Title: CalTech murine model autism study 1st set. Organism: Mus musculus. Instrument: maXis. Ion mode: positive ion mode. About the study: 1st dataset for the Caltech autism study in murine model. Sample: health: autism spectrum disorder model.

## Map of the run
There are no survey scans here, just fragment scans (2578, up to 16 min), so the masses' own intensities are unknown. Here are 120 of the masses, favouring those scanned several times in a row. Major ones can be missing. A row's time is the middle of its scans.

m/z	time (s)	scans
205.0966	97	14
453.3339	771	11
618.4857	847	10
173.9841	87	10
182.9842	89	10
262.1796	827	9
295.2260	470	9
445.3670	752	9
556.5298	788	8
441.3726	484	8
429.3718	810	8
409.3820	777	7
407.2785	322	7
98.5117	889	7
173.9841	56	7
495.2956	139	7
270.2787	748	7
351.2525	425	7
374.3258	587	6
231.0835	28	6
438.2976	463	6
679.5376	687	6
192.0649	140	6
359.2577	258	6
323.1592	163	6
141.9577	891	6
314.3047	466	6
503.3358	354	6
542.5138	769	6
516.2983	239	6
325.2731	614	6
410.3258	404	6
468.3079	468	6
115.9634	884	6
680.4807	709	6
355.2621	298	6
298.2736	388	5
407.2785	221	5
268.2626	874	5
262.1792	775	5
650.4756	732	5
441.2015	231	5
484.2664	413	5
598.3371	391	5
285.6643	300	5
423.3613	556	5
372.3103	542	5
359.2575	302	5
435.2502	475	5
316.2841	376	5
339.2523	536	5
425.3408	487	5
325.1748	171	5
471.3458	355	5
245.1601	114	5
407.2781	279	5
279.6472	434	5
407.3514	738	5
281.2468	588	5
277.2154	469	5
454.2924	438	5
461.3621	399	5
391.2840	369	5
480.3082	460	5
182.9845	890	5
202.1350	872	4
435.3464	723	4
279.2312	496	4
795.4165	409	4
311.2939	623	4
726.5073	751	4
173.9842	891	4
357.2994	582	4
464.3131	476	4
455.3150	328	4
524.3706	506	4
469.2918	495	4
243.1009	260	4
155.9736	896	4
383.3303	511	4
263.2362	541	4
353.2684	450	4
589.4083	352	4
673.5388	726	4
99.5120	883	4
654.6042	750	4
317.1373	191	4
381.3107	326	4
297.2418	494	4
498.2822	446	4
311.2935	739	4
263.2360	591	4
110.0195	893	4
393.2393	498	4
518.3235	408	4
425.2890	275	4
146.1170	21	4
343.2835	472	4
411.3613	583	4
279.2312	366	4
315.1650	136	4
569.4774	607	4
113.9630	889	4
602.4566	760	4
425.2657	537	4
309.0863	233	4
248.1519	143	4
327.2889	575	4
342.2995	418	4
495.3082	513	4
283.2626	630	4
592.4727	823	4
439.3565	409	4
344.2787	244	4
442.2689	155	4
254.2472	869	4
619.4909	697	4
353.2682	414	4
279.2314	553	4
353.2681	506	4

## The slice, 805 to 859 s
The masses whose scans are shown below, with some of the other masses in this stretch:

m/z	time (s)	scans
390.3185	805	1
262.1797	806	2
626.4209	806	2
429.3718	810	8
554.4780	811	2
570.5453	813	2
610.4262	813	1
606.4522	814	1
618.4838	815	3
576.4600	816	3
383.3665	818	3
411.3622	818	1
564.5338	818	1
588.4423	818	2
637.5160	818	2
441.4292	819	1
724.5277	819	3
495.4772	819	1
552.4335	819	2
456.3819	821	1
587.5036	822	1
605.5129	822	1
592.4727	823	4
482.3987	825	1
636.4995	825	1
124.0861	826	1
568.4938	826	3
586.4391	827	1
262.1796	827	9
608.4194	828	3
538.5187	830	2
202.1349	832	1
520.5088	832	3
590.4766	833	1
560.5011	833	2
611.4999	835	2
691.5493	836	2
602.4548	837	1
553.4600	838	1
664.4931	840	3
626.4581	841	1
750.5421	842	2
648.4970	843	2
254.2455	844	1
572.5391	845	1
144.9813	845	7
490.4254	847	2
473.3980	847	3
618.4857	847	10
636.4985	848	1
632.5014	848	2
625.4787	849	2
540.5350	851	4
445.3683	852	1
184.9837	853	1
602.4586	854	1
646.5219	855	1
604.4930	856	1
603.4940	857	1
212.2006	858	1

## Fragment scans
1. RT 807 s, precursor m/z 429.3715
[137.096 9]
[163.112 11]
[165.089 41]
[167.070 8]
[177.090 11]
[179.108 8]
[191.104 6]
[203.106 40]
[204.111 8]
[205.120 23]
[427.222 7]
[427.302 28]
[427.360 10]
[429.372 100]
Ion formula C29H49O2+; adduct and structure open.

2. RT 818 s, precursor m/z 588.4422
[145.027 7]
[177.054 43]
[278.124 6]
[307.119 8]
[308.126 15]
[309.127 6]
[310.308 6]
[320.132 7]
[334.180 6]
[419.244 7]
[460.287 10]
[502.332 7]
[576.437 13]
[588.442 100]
Not annotated.

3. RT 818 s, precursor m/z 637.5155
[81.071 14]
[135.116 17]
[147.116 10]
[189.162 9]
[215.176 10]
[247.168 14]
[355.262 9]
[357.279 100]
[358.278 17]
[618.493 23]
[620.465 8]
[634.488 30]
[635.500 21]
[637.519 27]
Low-mass fragments fit 147.116 C11H15+.

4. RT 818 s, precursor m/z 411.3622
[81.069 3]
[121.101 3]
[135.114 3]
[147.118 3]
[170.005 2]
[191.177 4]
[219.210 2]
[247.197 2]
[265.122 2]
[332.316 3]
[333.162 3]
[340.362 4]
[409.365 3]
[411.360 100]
Low-mass fragments fit 121.101 C9H13+, 81.069 C6H9+.

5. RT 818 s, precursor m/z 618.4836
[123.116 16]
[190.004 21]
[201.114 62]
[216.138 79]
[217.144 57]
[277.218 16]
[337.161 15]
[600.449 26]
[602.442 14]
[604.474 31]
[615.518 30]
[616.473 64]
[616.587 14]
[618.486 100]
Low-mass fragments fit 123.116 C9H15+.

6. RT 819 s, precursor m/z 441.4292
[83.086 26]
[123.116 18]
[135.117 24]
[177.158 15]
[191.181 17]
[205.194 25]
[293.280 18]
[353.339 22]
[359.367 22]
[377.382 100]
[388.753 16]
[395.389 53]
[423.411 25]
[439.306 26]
Tentative composition C28H57O3+. Some main peaks are unassigned, so the spectrum may be mixed.

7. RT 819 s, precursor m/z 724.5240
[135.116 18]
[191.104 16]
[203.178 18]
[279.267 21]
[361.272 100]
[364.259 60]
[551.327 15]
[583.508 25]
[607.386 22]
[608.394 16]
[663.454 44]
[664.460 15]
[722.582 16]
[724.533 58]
Unassigned.

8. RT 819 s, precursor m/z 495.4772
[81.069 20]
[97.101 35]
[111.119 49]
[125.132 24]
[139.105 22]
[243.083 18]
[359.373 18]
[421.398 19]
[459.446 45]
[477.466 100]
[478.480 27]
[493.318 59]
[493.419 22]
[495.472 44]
Neutral losses: H2O to 477.466. Low-mass fragments fit 125.132 C9H17+, 97.101 C7H13+, 81.069 C6H9+.

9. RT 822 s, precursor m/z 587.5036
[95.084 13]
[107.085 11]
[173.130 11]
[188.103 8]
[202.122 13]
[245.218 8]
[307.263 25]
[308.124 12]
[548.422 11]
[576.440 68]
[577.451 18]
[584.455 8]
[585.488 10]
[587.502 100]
Tentative composition C38H67O4+. Another ion of the same compound would help confirm this.

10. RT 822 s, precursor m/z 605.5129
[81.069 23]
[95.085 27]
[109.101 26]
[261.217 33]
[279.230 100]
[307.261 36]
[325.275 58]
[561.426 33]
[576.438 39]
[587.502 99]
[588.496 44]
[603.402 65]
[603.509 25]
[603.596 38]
Ion formula C38H69O5+; adduct and structure open.

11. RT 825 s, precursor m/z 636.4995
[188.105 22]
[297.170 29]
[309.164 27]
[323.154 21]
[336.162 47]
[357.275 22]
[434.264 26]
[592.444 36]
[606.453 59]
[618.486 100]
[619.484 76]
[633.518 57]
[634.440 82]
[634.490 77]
Tentative composition C41H66NO4+. A better scan would help confirm this.

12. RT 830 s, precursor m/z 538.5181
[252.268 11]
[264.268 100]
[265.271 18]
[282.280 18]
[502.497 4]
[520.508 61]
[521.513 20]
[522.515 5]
Likely formula C34H67NO3 ([M+H]+, ion C34H68NO3+). Estimated probability 1.00. Class: Sphingolipids.
Fragment ions:
252.268 = C17H34N+
264.268 = C18H34N+
502.497 = C34H64NO+ (loss of 2 H2O)
520.508 = C34H66NO2+ (loss of H2O)

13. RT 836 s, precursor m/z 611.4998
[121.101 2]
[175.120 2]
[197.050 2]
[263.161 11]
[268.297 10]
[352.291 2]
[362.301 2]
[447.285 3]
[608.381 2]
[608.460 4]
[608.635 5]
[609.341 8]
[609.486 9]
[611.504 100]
Low-mass fragments fit 121.101 C9H13+.

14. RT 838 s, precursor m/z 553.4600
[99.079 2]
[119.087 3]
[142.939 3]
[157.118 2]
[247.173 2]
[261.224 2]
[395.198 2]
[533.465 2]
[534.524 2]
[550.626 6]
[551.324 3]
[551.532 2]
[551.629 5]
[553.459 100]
No annotation.

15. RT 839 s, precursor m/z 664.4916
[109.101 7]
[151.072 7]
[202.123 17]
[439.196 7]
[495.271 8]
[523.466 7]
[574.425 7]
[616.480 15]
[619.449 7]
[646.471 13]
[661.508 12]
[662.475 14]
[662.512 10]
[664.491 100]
Fragments are those of a phosphatidylethanolamine. Mass fits PE 30:0, C35H70NO8P, as [M+H]+.
Fragment ions:
109.101 = C8H13+
664.491 = C35H71NO8P+ precursor

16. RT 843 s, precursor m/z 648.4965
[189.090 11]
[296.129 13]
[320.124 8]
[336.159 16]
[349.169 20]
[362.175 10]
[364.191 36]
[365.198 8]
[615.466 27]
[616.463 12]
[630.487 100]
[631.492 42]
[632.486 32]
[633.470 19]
Likely formula C42H65NO4 ([M+H]+, ion C42H66NO4+). Estimated probability 0.72.
Fragment ions:
189.090 = C12H13O2+
364.191 = C23H26NO3+
630.487 = C42H64NO3+ (loss of H2O)

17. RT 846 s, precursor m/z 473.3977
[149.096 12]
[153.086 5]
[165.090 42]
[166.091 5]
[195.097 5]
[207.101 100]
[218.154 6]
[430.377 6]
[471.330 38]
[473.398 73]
Tentative composition C31H53O3+. Another ion of the same compound would help confirm this. Estimated probability 0.72.
Fragment ions:
165.090 = C10H13O2+
207.101 = C12H15O3+
473.398 = C31H53O3+ precursor

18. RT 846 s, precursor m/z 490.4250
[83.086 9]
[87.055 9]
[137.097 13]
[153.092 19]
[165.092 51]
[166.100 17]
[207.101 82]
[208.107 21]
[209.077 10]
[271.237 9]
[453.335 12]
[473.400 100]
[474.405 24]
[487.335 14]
Tentative composition C31H56NO3+.

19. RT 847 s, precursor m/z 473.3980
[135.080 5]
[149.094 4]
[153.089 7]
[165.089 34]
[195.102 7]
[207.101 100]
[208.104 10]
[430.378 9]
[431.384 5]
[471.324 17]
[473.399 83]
Tentative composition C31H53O3+. Another ion of the same compound would help confirm this. Estimated probability 0.72.
Fragment ions:
135.080 = C9H11O+
153.089 = C9H13O2+
165.089 = C10H13O2+
207.101 = C12H15O3+
473.399 = C31H53O3+ precursor

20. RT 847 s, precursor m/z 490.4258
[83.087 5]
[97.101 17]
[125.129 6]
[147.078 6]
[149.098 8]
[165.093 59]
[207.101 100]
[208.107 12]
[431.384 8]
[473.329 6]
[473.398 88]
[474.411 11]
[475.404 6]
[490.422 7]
Tentative composition C31H56NO3+. Another ion of the same compound would help confirm this. Estimated probability 0.75.
Fragment ions:
97.101 = C7H13+
207.101 = C12H15O3+
473.398 = C31H53O3+ (loss of NH3)
490.422 = C31H56NO3+ precursor

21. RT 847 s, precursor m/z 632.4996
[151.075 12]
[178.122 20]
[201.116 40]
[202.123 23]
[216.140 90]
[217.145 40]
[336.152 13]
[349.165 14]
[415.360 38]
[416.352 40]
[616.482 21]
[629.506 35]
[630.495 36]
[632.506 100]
Low-mass fragments fit 151.075 C9H11O2+.

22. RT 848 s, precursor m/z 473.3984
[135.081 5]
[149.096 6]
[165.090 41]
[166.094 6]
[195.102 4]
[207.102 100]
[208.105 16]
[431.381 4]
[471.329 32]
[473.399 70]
[M+H]+ of C31H52O3: alpha-TOCHOPHERYL ACETATE, CC(=O)Oc1c(C)c(C)c2c(c1C)CCC(C)(CCCC(C)CCCC(C)CCCC(C)C)O2, or an isomer much like it. Estimated probability 0.93. Class: Prenol lipids. A better scan would help confirm this.
Fragment ions:
149.096 = C10H13O+
165.090 = C10H13O2+
207.102 = C12H15O3+
473.399 = C31H53O3+ precursor
Chance of each structure for C31H52O3 [M+H]+:
alpha-TOCHOPHERYL ACETATE, CC(=O)Oc1c(C)c(C)c2c(c1C)CCC(C)(CCCC(C)CCCC(C)CCCC(C)C)O2 0.32
CCC1COc2c(C)c(C)c(OC(C)=O)c(C)c2C1CCC(C)CCCC(C)CCCC(C)C 0.08
CCCCCCCCCCCCCCCCC1(C)CCc2c(C)c(OC(C)=O)c(C)c(C)c2O1 0.06
other 0.54

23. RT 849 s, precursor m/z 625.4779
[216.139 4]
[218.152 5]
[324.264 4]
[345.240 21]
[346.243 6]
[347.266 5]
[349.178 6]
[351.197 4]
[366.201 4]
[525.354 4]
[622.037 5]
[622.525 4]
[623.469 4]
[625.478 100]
No confident match or formula.

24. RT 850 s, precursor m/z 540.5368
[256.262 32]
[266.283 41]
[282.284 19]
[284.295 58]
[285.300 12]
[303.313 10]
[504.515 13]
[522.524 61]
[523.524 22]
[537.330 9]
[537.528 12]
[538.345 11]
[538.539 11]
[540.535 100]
Neutral losses: H2O to 522.524, 2 H2O to 504.515.

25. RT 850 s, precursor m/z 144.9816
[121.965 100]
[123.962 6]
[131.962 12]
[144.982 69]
Likely inorganic or metal-containing ion. Estimated probability 0.80.

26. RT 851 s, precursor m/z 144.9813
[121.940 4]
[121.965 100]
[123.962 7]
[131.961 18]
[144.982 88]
Likely inorganic or metal-containing ion. Estimated probability 0.80.

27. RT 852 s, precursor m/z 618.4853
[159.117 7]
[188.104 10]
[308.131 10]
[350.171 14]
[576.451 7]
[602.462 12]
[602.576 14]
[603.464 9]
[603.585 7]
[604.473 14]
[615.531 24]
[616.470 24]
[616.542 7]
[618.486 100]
Unknown.

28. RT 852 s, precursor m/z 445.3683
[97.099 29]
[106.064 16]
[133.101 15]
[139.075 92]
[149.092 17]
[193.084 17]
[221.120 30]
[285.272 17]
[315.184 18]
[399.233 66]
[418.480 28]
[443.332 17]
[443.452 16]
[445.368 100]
Low-mass fragments fit 149.092 C5H13N2O3+, 106.064 C7H8N+.

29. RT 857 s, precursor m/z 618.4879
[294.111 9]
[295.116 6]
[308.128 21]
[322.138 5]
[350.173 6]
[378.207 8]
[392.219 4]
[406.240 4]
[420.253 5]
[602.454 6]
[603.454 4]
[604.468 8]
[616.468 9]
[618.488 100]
Formula candidates: C41H64NO3+ 0.22.

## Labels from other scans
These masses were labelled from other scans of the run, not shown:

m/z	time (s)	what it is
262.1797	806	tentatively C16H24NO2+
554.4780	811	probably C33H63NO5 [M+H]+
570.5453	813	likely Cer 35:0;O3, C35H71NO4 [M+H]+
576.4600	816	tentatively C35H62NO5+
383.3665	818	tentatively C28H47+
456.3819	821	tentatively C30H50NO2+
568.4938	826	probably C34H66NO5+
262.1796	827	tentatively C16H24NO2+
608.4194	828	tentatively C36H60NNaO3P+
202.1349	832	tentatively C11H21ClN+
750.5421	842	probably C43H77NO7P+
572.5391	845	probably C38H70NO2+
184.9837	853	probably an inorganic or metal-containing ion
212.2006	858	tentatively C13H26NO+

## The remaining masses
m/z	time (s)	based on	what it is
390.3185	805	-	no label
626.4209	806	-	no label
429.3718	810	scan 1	probably C29H49O2+
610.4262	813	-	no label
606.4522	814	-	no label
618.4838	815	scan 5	no label
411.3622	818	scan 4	no label
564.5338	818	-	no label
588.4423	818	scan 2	no label
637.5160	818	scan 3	no label
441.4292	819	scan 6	tentatively C28H57O3+ (the spectrum may be mixed)
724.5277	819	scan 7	no label
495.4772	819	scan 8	no label
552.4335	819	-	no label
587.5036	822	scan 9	tentatively C38H67O4+
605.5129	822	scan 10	probably C38H69O5+
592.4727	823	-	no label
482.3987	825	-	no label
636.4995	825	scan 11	tentatively C41H66NO4+
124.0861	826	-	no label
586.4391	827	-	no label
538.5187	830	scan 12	probably C34H67NO3 [M+H]+
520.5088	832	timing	probably [M+H-H2O]+ of the molecule that gives 538.5187 (C34H67NO3)
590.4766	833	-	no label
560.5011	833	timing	probably [M+Na]+ of the molecule that gives 538.5187 (C34H67NO3)
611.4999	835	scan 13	no label
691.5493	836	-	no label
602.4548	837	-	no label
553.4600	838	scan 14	no label
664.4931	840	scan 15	PE 30:0, C35H70NO8P [M+H]+
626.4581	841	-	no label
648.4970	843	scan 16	probably C42H65NO4 [M+H]+
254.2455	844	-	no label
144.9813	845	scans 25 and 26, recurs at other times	probably an inorganic or metal-containing ion (perhaps background, or a peak's tail)
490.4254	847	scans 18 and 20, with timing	probably [M+NH4]+ of the molecule that gives 473.3980 (likely alpha-TOCHOPHERYL ACETATE or an isomer)
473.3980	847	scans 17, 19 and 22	likely alpha-TOCHOPHERYL ACETATE or an isomer, C31H52O3 [M+H]+
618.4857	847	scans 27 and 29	no label
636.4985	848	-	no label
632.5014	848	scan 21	no label
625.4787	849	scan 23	no label
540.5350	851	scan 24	no label
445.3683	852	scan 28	no label
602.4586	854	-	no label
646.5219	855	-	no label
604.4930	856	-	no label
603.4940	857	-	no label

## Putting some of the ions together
- At 830 s, 3 masses probably come from one molecule, C34H67NO3: 538.5187 [M+H]+, 560.5011 [M+Na]+ and 520.5088 [M+H-H2O]+.
- At 847 s, 2 masses probably come from one molecule, likely alpha-TOCHOPHERYL ACETATE or an isomer (C31H52O3): 473.3980 [M+H]+ and 490.4254 [M+NH4]+.